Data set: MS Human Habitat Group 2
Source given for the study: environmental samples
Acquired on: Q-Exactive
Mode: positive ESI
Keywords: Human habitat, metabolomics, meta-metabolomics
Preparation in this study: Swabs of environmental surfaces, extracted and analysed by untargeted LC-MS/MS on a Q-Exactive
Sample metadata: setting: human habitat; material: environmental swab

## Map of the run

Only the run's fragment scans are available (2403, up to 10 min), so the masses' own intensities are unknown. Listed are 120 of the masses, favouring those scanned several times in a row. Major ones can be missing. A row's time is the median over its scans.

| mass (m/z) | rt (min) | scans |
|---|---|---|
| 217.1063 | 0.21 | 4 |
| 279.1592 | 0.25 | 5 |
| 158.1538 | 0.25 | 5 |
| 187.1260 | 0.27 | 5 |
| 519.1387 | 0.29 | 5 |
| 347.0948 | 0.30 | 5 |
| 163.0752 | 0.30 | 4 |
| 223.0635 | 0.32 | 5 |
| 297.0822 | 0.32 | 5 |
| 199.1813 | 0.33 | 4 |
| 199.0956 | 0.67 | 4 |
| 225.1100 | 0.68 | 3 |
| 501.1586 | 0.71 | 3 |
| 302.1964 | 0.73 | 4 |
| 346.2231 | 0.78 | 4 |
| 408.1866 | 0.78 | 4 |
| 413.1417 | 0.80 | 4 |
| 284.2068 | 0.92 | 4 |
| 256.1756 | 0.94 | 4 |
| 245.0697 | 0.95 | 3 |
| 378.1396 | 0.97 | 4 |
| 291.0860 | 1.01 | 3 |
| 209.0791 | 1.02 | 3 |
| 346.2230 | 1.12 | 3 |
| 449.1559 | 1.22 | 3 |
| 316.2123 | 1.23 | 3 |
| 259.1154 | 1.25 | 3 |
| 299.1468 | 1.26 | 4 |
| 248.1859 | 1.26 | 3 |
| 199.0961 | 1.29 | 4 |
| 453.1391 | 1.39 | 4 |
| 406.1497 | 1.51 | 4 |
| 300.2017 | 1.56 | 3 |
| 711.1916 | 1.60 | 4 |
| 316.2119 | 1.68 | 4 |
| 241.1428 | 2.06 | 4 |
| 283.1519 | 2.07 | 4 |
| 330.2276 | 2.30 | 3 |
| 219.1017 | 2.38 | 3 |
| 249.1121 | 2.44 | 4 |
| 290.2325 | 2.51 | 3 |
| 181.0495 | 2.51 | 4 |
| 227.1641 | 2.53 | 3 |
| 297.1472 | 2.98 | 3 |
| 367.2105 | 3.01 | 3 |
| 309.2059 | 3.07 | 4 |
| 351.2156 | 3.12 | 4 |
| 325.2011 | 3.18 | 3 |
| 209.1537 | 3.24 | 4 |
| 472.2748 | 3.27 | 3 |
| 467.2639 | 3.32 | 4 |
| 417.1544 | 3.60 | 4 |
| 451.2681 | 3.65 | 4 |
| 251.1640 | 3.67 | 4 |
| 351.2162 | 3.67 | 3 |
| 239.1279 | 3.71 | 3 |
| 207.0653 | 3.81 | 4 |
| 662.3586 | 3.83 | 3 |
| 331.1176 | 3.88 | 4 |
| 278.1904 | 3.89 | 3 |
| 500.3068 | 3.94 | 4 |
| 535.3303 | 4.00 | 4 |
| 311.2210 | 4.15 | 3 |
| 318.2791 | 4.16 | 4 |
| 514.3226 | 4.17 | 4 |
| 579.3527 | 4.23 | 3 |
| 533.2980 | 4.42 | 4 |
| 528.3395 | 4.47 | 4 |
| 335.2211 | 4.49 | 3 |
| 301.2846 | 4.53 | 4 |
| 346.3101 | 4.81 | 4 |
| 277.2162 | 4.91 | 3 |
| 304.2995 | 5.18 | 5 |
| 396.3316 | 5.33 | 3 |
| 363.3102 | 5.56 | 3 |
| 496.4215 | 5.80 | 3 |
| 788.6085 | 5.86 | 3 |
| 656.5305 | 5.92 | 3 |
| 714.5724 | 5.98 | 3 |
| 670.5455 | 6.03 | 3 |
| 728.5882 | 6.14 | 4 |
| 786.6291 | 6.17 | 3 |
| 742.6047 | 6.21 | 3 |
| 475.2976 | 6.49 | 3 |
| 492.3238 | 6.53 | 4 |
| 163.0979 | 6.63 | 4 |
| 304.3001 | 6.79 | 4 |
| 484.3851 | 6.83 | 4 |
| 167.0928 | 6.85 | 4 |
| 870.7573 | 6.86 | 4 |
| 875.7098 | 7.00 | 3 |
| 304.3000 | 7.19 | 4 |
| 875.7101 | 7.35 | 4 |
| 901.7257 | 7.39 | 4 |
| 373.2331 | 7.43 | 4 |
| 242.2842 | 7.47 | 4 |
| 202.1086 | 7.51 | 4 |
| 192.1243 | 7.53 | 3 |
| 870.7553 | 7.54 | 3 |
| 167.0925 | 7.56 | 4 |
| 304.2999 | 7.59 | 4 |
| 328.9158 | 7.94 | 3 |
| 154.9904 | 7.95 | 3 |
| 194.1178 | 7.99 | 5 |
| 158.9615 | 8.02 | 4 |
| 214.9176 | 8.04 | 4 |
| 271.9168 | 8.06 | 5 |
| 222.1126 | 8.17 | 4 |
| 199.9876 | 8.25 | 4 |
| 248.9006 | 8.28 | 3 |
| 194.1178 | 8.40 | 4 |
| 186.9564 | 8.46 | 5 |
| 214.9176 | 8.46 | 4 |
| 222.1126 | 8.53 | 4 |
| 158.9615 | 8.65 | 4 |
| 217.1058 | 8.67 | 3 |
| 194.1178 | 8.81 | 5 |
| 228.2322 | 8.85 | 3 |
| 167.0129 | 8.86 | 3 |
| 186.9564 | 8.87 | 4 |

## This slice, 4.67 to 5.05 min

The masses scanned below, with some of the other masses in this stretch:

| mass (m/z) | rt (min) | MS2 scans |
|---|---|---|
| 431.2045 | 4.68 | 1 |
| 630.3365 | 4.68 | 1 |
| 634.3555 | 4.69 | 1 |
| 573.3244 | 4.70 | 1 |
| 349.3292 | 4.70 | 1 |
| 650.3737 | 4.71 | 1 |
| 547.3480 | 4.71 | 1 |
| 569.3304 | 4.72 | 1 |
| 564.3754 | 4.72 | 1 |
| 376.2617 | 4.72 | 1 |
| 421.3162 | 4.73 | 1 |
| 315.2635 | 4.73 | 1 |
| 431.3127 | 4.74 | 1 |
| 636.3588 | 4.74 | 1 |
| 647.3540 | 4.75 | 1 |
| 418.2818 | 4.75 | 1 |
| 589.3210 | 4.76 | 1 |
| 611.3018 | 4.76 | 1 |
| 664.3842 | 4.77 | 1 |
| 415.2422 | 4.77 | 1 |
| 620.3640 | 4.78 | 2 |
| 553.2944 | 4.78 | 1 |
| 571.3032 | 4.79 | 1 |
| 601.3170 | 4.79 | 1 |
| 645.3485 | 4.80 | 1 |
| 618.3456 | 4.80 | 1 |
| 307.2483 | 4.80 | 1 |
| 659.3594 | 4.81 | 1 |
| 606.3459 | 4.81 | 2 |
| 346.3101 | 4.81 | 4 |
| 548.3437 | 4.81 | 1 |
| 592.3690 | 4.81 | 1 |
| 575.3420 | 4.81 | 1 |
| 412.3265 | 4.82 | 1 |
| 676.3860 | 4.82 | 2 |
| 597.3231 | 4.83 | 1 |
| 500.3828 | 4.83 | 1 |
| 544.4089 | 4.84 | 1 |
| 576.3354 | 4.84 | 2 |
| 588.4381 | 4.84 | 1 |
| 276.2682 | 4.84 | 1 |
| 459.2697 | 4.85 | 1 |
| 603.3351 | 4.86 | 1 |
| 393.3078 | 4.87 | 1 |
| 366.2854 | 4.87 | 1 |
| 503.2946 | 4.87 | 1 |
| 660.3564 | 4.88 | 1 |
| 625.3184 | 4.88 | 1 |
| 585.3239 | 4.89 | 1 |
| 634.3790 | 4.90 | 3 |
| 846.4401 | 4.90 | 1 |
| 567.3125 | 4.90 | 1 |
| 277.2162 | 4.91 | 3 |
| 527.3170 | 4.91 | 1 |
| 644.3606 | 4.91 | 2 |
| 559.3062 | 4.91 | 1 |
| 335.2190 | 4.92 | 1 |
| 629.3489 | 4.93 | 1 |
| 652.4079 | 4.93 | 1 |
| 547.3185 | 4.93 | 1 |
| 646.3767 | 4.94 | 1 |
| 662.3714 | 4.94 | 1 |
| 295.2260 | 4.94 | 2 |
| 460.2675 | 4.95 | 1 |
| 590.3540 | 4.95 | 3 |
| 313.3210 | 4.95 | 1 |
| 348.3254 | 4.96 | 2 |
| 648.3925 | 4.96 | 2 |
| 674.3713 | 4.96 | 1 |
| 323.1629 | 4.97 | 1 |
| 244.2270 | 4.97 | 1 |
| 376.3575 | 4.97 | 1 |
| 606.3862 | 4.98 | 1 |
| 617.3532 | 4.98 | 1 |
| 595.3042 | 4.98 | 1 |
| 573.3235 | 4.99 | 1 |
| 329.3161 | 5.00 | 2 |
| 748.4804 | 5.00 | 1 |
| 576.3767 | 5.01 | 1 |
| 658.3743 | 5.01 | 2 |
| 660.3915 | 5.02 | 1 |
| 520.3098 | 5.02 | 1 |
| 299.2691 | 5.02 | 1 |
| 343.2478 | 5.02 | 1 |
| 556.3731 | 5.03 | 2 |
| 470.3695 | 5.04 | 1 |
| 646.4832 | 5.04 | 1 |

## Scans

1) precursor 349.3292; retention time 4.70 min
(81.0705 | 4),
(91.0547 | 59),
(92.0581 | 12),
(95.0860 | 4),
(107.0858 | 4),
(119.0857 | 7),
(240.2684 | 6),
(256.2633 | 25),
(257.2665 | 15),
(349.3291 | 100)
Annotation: Ion C23H42NO+, likely [M]+ of C23H42NO; structure open. What was isolated is the M+1 isotope of that ion. (p = 0.82)

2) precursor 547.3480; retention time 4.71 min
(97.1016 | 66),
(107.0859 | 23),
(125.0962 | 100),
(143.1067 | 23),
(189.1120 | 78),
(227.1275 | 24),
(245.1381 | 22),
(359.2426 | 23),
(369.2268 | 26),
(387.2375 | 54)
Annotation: Ion C28H51O10+, likely [M+H]+ of C28H50O10; structure open. (p = 0.85).
Assigned peaks:
97.1016 C7H13+
107.0859 C8H11+
125.0962 C8H13O+
143.1067 C8H15O2+
189.1120 C9H17O4+
227.1275 C12H19O4+
245.1381 C12H21O5+
359.2426 C19H35O6+ loss of C9H16O4
369.2268 C20H33O6+ loss of C8H18O4
387.2375 C20H35O7+ loss of C8H16O3

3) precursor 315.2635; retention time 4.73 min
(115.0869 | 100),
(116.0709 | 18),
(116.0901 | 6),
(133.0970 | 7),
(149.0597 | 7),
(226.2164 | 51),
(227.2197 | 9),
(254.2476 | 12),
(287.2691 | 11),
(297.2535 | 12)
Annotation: Ion C17H35N2O3+, likely [M+H]+ of C17H34N2O3; structure open. (p = 0.89).
Assigned peaks:
115.0869 C5H11N2O+
116.0709 C5H10NO2+ loss of C12H25NO
149.0597 C9H9O2+
226.2164 C14H28NO+ loss of C3H7NO2
254.2476 C16H32NO+ loss of CH3NO2
287.2691 C16H35N2O2+ loss of CO
297.2535 C17H33N2O2+ loss of H2O

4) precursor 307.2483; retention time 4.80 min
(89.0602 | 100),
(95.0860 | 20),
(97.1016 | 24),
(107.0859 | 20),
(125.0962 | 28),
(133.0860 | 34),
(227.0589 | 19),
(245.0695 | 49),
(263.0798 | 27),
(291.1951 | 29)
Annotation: Ion C16H35O5+, likely [M+H]+ of C16H34O5; structure open. (p = 0.95).
Structure candidates for C16H34O5 [M+H]+, most likely first:
CCCCCCCCOCCOCCOCCOCCO (0.34)
something else (0.66)
Assigned peaks:
89.0602 C4H9O2+
95.0860 C7H11+
97.1016 C7H13+
107.0859 C8H11+
125.0962 C8H13O+

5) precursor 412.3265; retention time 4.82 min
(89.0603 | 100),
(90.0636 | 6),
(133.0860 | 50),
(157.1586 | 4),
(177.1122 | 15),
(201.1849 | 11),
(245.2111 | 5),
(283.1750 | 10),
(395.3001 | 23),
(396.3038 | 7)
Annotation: Ion C20H46NO7+, likely [M+NH4]+ of C20H42O7; structure open. (p = 1.00).
Structure candidates for C20H42O7 [M+NH4]+, most likely first:
CCCCCCCCOCCOCCOCCOCCOCCOCCO (0.38)
CCCCC(CC)COCCOCCOCCOCCOCCOCCO (0.04)
something else (0.58)
Assigned peaks:
89.0603 C4H9O2+
157.1586 C10H21O+
177.1122 C8H17O4+
201.1849 C12H25O2+
283.1750 C12H27O7+ loss of C8H19N
395.3001 C20H43O7+ loss of NH3

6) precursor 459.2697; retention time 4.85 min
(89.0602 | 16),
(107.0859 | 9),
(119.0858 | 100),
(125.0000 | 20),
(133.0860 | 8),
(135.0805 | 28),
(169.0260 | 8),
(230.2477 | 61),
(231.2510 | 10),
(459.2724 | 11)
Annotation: [M+H]+ of C20H43O9P; a weak lead is CCCCCCCCCCOCCOCCOCCOCCOCCOP(=O)(O)O or something close to it. (p = 0.69).
Assigned peaks:
89.0602 C4H9O2+
107.0859 C8H11+
119.0858 C9H11+
125.0000 C2H6O4P+
135.0805 C9H11O+
169.0260 C4H10O5P+
459.2724 C20H44O9P+ precursor

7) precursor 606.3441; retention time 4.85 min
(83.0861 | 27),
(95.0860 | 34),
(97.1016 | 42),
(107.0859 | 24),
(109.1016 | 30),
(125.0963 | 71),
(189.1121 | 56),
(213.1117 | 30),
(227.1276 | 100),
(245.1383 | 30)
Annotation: Low-mass fragments fit 125.0963 C8H13O+, 109.1016 C8H13+, 107.0859 C8H11+, 97.1016 C7H13+, 95.0860 C7H11+, 83.0861 C6H11+.

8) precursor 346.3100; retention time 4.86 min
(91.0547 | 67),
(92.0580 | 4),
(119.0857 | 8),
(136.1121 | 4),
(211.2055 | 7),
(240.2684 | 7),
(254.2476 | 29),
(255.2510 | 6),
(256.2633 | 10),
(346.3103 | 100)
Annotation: Ion C23H40NO+, likely [M]+ of C23H40NO; structure open. (p = 0.85). Likely class: Benzene and substituted derivatives.
Structure candidates for C23H40NO [M]+, most likely first:
CC(=O)CCCCCCCCCCCC[N+](C)(C)Cc1ccccc1 (0.06)
CCCCCCCCCCCC(=O)CC[N+](C)(C)Cc1ccccc1 (in silico) (0.04)
CCCCCCCCC(=O)CCCCC[N+](C)(C)Cc1ccccc1 (in silico) (0.03)
something else (0.87)
Assigned peaks:
91.0547 C7H7+
119.0857 C9H11+
136.1121 C9H14N+
211.2055 C14H27O+ loss of C9H13N
240.2684 C16H34N+ loss of C7H6O
254.2476 C16H32NO+ loss of C7H8
256.2633 C16H34NO+ loss of C7H6
346.3103 C23H40NO+ precursor

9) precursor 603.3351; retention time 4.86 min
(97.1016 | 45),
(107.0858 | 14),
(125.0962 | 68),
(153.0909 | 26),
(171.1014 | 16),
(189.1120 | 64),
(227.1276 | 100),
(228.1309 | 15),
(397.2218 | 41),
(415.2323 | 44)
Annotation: Tentative composition C30H51O12+.
Assigned peaks:
97.1016 C7H13+
107.0858 C8H11+
125.0962 C8H13O+
153.0909 C9H13O2+
171.1014 C9H15O3+
189.1120 C9H17O4+
227.1276 C12H19O4+
397.2218 C21H33O7+
415.2323 C21H35O8+ loss of C9H16O4

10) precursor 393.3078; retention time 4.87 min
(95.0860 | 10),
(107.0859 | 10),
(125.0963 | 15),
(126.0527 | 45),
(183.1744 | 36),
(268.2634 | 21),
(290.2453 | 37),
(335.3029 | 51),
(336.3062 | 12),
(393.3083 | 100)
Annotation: [M+Na]+ of C21H42N2O3; a weak lead is Myristamidopropyl betaine, CCCCCCCCCCCCCC(=O)NCCC[N+](C)(C)CC(=O)[O-] or something close to it. A better scan would help confirm this. (p = 0.58).
Assigned peaks:
95.0860 C7H11+
107.0859 C8H11+
125.0963 C8H13O+
126.0527 C4H9NNaO2+
183.1744 C12H23O+
268.2634 C17H34NO+ loss of C4H8NNaO2
290.2453 C17H33NNaO+ loss of C4H9NO2
335.3029 C19H40N2NaO+ loss of C2H2O2
393.3083 C21H42N2NaO3+ precursor

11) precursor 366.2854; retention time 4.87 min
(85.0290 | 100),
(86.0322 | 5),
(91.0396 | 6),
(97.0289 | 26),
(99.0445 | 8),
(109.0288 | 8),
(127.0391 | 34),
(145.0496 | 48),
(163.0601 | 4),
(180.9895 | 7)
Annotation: [M+NH4]+ of C18H36O6; a weak lead is Lauryl glucoside, CCCCCCCCCCCCOC1OC(CO)C(O)C(O)C1O or something close to it. (p = 0.51).
Structure candidates for C18H36O6 [M+NH4]+, most likely first:
Lauryl glucoside, CCCCCCCCCCCCOC1OC(CO)C(O)C(O)C1O (0.34)
2-dodecan-2-yloxy-6-(hydroxymethyl)oxane-3,4,5-triol, CCCCCCCCCCC(C)OC1OC(CO)C(O)C(O)C1O (0.04)
something else (0.62)
Assigned peaks:
85.0290 C4H5O2+
91.0396 C3H7O3+
97.0289 C5H5O2+
99.0445 C5H7O2+
109.0288 C6H5O2+
127.0391 C6H7O3+
145.0496 C6H9O4+
163.0601 C6H11O5+

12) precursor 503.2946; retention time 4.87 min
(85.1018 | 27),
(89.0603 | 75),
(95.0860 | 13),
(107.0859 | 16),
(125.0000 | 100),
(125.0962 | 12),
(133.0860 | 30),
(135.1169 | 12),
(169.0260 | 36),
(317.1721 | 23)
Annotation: Low-mass fragments fit 135.1169 C10H15+, 125.0962 C8H13O+, 107.0859 C8H11+, 95.0860 C7H11+, 89.0603 C4H9O2+, 85.1018 C6H13+. Commonly read as 89.0603 (polyethylene glycol unit), though other structures fit.

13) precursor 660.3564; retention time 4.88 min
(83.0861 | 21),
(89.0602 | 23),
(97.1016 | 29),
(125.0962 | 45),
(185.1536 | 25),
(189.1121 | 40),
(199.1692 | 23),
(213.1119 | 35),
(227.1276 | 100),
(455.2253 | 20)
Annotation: Tentative composition C30H55NNaO13+. Another ion of the same compound would help confirm this. (p = 0.79).
Assigned peaks:
83.0861 C6H11+
89.0602 C4H9O2+
97.1016 C7H13+
125.0962 C8H13O+
185.1536 C11H21O2+
189.1121 C9H17O4+
199.1692 C12H23O2+
213.1119 C11H17O4+
227.1276 C12H19O4+
455.2253 C21H36NaO9+

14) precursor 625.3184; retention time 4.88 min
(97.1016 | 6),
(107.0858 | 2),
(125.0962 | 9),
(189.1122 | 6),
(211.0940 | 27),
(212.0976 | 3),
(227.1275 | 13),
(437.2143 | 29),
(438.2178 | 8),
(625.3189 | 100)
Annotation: Tentative composition C30H50NaO12+.
Assigned peaks:
97.1016 C7H13+
107.0858 C8H11+
125.0962 C8H13O+
189.1122 C9H17O4+
211.0940 C9H16NaO4+
227.1275 C12H19O4+
437.2143 C21H34NaO8+ loss of C9H16O4
625.3189 C30H50NaO12+ precursor

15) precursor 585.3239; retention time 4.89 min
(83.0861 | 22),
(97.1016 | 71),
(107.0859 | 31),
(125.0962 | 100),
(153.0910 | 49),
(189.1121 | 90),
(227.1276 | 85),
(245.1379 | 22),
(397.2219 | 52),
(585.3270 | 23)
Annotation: Tentative composition C30H49O11+.
Assigned peaks:
83.0861 C6H11+
97.1016 C7H13+
107.0859 C8H11+
125.0962 C8H13O+
153.0910 C9H13O2+
189.1121 C9H17O4+
227.1276 C12H19O4+
245.1379 C12H21O5+
397.2219 C21H33O7+ loss of C9H16O4
585.3270 C30H49O11+ precursor

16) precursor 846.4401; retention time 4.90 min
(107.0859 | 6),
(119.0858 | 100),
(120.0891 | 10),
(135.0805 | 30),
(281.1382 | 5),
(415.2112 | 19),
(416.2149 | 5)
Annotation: Low-mass fragments fit 135.0805 C9H11O+, 119.0858 C9H11+, 107.0859 C8H11+.

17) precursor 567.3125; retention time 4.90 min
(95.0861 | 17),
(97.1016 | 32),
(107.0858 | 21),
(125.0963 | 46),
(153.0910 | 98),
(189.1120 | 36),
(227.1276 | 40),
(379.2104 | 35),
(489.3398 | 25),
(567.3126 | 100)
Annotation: Tentative composition C28H48NaO10+. Another ion of the same compound would help confirm this. (p = 0.55).
Assigned peaks:
95.0861 C7H11+
97.1016 C7H13+
107.0858 C8H11+
125.0963 C8H13O+
153.0910 C9H13O2+
189.1120 C9H17O4+
227.1276 C12H19O4+
567.3126 C28H48NaO10+ precursor

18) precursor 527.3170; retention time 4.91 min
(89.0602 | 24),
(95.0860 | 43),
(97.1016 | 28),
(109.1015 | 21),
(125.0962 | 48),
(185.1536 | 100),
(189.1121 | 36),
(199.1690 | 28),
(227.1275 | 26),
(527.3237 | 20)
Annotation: Low-mass fragments fit 125.0962 C8H13O+, 109.1015 C8H13+, 97.1016 C7H13+, 95.0860 C7H11+, 89.0602 C4H9O2+. Commonly read as 89.0602 (polyethylene glycol unit), though other structures fit. Ranked ion formulas (unconfirmed): C23H47N2O11+, score 0.32.

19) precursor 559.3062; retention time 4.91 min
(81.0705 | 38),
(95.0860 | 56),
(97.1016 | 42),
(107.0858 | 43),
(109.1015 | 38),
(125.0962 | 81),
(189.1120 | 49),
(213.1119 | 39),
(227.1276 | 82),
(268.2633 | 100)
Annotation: Low-mass fragments fit 125.0962 C8H13O+, 109.1015 C8H13+, 107.0858 C8H11+, 97.1016 C7H13+, 95.0860 C7H11+, 81.0705 C6H9+.

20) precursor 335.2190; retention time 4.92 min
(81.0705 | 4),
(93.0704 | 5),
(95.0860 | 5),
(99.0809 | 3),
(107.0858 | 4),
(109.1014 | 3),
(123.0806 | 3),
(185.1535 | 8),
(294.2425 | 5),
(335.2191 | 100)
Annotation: Tentatively the lipid FA 18:2;O2 (C18H32O4, [M+Na]+). (p = 0.52).
Assigned peaks:
81.0705 C6H9+
93.0704 C7H9+
95.0860 C7H11+
99.0809 C6H11O+
107.0858 C8H11+
109.1014 C8H13+
123.0806 C8H11O+
185.1535 C11H21O2+ loss of C7H11NaO2
335.2191 C18H32NaO4+ precursor

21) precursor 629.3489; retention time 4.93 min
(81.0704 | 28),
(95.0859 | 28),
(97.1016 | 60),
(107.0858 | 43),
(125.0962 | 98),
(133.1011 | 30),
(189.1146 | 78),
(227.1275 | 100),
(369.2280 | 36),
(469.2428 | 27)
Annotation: Low-mass fragments fit 125.0962 C8H13O+, 107.0858 C8H11+, 97.1016 C7H13+, 95.0859 C7H11+, 81.0704 C6H9+. Ranked ion formulas (unconfirmed): C40H45N4O3+, score 0.11.

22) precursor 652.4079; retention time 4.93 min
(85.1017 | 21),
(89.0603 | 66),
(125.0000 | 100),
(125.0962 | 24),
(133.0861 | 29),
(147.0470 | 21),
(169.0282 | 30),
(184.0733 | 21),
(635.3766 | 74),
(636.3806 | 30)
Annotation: Low-mass fragments fit 125.0962 C8H13O+, 89.0603 C4H9O2+, 85.1017 C6H13+. Commonly read as 89.0603 (polyethylene glycol unit), though other structures fit.

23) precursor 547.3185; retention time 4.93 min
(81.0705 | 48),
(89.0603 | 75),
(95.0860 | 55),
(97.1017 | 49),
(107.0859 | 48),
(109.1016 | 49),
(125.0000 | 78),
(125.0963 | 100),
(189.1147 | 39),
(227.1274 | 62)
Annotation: Low-mass fragments fit 125.0963 C8H13O+, 109.1016 C8H13+, 107.0859 C8H11+, 97.1017 C7H13+, 95.0860 C7H11+, 89.0603 C4H9O2+, 81.0705 C6H9+. Commonly read as 89.0603 (polyethylene glycol unit), though other structures fit.

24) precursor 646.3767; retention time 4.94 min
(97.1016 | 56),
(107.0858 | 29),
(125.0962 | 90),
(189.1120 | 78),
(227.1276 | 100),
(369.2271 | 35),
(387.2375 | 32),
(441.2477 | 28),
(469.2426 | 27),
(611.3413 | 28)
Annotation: Neutral losses: H2O + NH3 to 611.3413. Low-mass fragments fit 125.0962 C8H13O+, 107.0858 C8H11+, 97.1016 C7H13+. Ranked ion formulas (unconfirmed): C36H56NO7S+, score 0.16; C32H56NO12+, score 0.15; C30H57NNaO12+, score 0.10.

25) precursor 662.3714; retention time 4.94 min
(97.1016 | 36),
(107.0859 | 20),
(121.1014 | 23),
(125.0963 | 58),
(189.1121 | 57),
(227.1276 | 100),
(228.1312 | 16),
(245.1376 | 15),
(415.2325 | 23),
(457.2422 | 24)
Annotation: Tentative composition C32H56NO13+. A better scan would help confirm this. (p = 0.51).
Assigned peaks:
97.1016 C7H13+
107.0859 C8H11+
121.1014 C9H13+
125.0963 C8H13O+
189.1121 C9H17O4+
227.1276 C12H19O4+
415.2325 C21H35O8+
457.2422 C23H37O9+

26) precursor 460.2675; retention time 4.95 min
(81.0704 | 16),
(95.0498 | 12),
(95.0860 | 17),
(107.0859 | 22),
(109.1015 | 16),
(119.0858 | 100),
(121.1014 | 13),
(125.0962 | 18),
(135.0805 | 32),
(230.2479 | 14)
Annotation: Tentative composition C26H38NO6+. A better scan would help confirm this. (p = 0.71).
Assigned peaks:
81.0704 C6H9+
95.0498 C6H7O+
95.0860 C7H11+
107.0859 C8H11+
109.1015 C8H13+
119.0858 C9H11+
121.1014 C9H13+
125.0962 C8H13O+
135.0805 C9H11O+
230.2479 C14H32NO+

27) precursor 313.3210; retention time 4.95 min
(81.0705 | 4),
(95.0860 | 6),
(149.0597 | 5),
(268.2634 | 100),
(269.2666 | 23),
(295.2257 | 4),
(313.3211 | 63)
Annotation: [M+H]+ of C19H40N2O; probably N-[3-(dimethylamino)propyl]tetradecanamide, CCCCCCCCCCCCCC(=O)NCCCN(C)C or a near isomer. (p = 0.78).
Assigned peaks:
81.0705 C6H9+
95.0860 C7H11+
268.2634 C17H34NO+ loss of C2H7N
313.3211 C19H41N2O+ precursor

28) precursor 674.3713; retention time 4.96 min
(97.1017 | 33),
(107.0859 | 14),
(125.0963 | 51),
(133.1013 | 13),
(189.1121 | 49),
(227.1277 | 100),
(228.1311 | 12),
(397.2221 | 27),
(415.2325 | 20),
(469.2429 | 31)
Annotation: Low-mass fragments fit 125.0963 C8H13O+, 107.0859 C8H11+, 97.1017 C7H13+.

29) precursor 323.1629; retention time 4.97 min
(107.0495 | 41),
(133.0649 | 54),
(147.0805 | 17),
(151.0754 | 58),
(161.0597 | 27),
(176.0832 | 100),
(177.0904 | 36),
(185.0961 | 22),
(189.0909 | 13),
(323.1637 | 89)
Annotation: Low-mass fragments fit 107.0495 C7H7O+. Ranked ion formulas (unconfirmed): C21H23O3+, score 0.39.

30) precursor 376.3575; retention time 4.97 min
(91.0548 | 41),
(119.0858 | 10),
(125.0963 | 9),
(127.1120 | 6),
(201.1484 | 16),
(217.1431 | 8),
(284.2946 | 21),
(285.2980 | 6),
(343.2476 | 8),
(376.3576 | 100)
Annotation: Tentative composition C25H46NO+. (p = 0.78).
Assigned peaks:
91.0548 C7H7+
119.0858 C9H11+
125.0963 C8H13O+
127.1120 C8H15O+
284.2946 C18H38NO+ loss of C7H8
376.3576 C25H46NO+ precursor

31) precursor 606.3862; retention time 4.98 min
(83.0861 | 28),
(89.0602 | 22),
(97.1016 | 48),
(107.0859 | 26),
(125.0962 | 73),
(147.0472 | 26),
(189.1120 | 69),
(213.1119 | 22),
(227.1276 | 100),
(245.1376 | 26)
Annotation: Tentative composition C30H56NO11+.
Assigned peaks:
83.0861 C6H11+
89.0602 C4H9O2+
97.1016 C7H13+
107.0859 C8H11+
125.0962 C8H13O+
189.1120 C9H17O4+
213.1119 C11H17O4+
227.1276 C12H19O4+
245.1376 C12H21O5+

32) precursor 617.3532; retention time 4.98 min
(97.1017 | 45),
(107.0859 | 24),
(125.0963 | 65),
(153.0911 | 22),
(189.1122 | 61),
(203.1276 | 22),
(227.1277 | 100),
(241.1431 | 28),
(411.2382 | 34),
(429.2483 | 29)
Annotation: Tentative composition C31H53O12+.
Assigned peaks:
97.1017 C7H13+
107.0859 C8H11+
125.0963 C8H13O+
153.0911 C9H13O2+
189.1122 C9H17O4+
203.1276 C10H19O4+
227.1277 C12H19O4+
241.1431 C13H21O4+
411.2382 C22H35O7+
429.2483 C22H37O8+ loss of C9H16O4

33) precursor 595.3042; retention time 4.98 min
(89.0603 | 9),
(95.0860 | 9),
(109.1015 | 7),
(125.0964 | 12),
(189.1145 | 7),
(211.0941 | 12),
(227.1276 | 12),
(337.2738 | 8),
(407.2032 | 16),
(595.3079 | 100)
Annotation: Low-mass fragments fit 125.0964 C8H13O+, 109.1015 C8H13+, 95.0860 C7H11+, 89.0603 C4H9O2+. Commonly read as 89.0603 (polyethylene glycol unit), though other structures fit.

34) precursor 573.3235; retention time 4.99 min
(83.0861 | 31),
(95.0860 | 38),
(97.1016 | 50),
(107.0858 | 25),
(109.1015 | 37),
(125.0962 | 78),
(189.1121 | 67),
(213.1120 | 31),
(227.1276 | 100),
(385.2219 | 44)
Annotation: Low-mass fragments fit 125.0962 C8H13O+, 109.1015 C8H13+, 107.0858 C8H11+, 97.1016 C7H13+, 95.0860 C7H11+, 83.0861 C6H11+. Ranked ion formulas (unconfirmed): C27H50NaO11+, score 0.48.

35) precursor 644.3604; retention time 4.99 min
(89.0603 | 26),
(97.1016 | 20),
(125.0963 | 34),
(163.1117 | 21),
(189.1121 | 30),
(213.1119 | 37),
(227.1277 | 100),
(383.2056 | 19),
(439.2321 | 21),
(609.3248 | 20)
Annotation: Tentative composition C30H55NNaO12+. Another ion of the same compound would help confirm this. (p = 0.69).
Assigned peaks:
89.0603 C4H9O2+
97.1016 C7H13+
125.0963 C8H13O+
163.1117 C11H15O+
189.1121 C9H17O4+
213.1119 C11H17O4+
227.1277 C12H19O4+
439.2321 C21H36NaO8+

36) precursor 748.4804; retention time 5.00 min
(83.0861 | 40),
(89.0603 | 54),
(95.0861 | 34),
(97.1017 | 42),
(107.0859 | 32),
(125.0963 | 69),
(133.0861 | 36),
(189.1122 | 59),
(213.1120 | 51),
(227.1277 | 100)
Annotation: Tentative composition C38H70NO13+. A better scan would help confirm this. (p = 0.71).
Assigned peaks:
83.0861 C6H11+
89.0603 C4H9O2+
95.0861 C7H11+
97.1017 C7H13+
107.0859 C8H11+
125.0963 C8H13O+
189.1122 C9H17O4+
213.1120 C11H17O4+
227.1277 C12H19O4+

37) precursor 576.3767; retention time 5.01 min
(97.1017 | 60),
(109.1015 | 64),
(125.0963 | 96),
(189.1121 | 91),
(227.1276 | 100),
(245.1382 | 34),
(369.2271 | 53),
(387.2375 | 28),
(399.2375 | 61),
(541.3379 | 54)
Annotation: Tentative composition C29H54NO10+.
Assigned peaks:
97.1017 C7H13+
109.1015 C8H13+
125.0963 C8H13O+
189.1121 C9H17O4+
227.1276 C12H19O4+
245.1382 C12H21O5+
369.2271 C20H33O6+
387.2375 C20H35O7+ loss of C9H19NO3
399.2375 C21H35O7+ loss of C8H19NO3
541.3379 C29H49O9+ loss of H2O + NH3

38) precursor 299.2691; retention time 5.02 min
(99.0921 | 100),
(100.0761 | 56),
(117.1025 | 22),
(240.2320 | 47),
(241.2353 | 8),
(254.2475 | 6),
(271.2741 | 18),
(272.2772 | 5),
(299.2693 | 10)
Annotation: Ion formula C17H35N2O2+; adduct and structure open. (p = 1.00).
Assigned peaks:
99.0921 C5H11N2+
100.0761 C5H10NO+ loss of C12H25NO
117.1025 C5H13N2O+ loss of C12H22O
240.2320 C15H30NO+ loss of C2H5NO
254.2475 C16H32NO+ loss of CH3NO
271.2741 C16H35N2O+ loss of CO
299.2693 C17H35N2O2+ precursor

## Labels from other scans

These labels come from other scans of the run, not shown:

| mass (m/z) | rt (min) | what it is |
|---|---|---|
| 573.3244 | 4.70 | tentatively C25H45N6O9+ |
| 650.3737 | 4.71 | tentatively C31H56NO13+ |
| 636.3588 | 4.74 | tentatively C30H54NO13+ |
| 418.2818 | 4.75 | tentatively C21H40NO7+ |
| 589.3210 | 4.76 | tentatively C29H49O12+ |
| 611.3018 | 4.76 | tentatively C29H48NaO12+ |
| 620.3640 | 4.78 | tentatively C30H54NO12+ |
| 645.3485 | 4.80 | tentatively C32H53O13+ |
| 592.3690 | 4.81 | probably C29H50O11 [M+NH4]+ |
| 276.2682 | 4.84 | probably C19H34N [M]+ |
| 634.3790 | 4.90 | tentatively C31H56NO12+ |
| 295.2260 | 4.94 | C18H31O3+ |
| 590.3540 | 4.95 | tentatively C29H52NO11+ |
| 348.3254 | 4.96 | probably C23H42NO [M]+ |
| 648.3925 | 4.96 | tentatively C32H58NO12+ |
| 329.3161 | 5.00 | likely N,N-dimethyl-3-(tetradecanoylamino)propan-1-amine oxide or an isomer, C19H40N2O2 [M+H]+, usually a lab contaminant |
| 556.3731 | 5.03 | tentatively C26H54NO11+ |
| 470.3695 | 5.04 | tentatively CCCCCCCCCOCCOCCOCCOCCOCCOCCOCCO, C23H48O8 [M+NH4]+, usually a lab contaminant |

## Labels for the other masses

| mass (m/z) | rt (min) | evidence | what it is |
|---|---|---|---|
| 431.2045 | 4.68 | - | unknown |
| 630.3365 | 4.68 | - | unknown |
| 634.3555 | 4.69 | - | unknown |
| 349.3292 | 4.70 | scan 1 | perhaps an isotope peak of C23H42NO+ |
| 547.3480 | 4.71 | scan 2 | probably C28H50O10 [M+H]+ |
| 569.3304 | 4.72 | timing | probably [M+Na]+ of the molecule that gives 547.3480 (C28H50O10) |
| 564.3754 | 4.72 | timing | probably [M+NH4]+ of the molecule that gives 547.3480 (C28H50O10) |
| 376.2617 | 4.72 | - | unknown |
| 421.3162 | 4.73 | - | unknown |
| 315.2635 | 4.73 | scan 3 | probably C17H34N2O3 [M+H]+ |
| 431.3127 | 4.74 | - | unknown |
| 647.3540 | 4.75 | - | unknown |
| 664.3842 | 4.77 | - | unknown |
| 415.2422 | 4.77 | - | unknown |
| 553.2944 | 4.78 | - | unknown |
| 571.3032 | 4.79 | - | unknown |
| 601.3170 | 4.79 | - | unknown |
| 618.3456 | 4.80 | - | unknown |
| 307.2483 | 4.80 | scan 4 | probably C16H34O5 [M+H]+ |
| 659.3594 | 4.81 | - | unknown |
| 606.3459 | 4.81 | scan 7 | unknown |
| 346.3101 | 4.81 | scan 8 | probably C23H40NO [M]+ |
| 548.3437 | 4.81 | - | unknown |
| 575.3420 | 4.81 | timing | probably [M+H]+ of the molecule that gives 592.3690 (C29H50O11) |
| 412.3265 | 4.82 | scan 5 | probably C20H42O7 [M+NH4]+ |
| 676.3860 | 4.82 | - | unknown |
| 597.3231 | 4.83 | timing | probably [M+Na]+ of the molecule that gives 592.3690 (C29H50O11) |
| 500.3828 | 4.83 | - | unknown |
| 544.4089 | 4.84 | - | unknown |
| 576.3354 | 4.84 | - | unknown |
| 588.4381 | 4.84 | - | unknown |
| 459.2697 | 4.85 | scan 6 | tentatively CCCCCCCCCCOCCOCCOCCOCCOCCOP(=O)(O)O or an isomer, C20H43O9P [M+H]+, usually a lab contaminant |
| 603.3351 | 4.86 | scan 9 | tentatively C30H51O12+ |
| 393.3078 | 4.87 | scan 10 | tentatively Myristamidopropyl betaine or an isomer, C21H42N2O3 [M+Na]+, usually a lab contaminant |
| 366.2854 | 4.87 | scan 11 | tentatively Lauryl glucoside or an isomer, C18H36O6 [M+NH4]+, usually a lab contaminant |
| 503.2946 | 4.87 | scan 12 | unknown |
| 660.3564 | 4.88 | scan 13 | tentatively C30H55NNaO13+ |
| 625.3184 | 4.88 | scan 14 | tentatively C30H50NaO12+ |
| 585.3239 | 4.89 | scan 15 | tentatively C30H49O11+ |
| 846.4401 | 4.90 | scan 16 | unknown |
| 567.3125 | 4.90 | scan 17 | tentatively C28H48NaO10+ |
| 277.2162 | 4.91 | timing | probably [M+H-2H2O]+ of the molecule that gives 335.2190 (tentatively FA 18:2;O2) |
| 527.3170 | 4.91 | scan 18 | unknown |
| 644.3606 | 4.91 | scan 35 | tentatively C30H55NNaO12+ |
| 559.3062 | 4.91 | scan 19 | unknown |
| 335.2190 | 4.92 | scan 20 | tentatively FA 18:2;O2, C18H32O4 [M+Na]+ |
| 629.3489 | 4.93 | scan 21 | unknown |
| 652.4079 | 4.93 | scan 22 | unknown |
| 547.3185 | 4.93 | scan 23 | unknown |
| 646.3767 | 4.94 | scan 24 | unknown |
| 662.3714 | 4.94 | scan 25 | tentatively C32H56NO13+ |
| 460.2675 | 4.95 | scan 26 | tentatively C26H38NO6+ |
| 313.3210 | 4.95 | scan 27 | likely N-[3-(dimethylamino)propyl]tetradecanamide or an isomer, C19H40N2O [M+H]+, usually a lab contaminant |
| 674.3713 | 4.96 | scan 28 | unknown |
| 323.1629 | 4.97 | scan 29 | unknown |
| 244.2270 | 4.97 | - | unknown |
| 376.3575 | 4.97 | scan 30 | tentatively C25H46NO+ |
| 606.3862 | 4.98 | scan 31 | tentatively C30H56NO11+ |
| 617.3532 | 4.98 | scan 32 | tentatively C31H53O12+ |
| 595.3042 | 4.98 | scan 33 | unknown |
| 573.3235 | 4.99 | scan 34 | unknown |
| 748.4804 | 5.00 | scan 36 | tentatively C38H70NO13+ |
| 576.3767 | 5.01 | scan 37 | tentatively C29H54NO10+ |
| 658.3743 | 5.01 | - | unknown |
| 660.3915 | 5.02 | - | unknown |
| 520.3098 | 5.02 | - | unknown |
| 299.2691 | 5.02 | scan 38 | C17H35N2O2+ |
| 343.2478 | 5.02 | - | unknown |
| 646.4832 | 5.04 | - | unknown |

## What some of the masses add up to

- At 4.71 min, 3 masses probably come from one molecule, C28H50O10: 547.3480 [M+H]+, 569.3304 [M+Na]+ and 564.3754 [M+NH4]+.
- At 4.81 min, 3 masses probably come from one molecule, C29H50O11: 592.3690 [M+NH4]+, 575.3420 [M+H]+ and 597.3231 [M+Na]+.
- At 4.92 min, 2 masses probably come from one molecule, tentatively FA 18:2;O2 (C18H32O4): 335.2190 [M+Na]+ and 277.2162 [M+H-2H2O]+.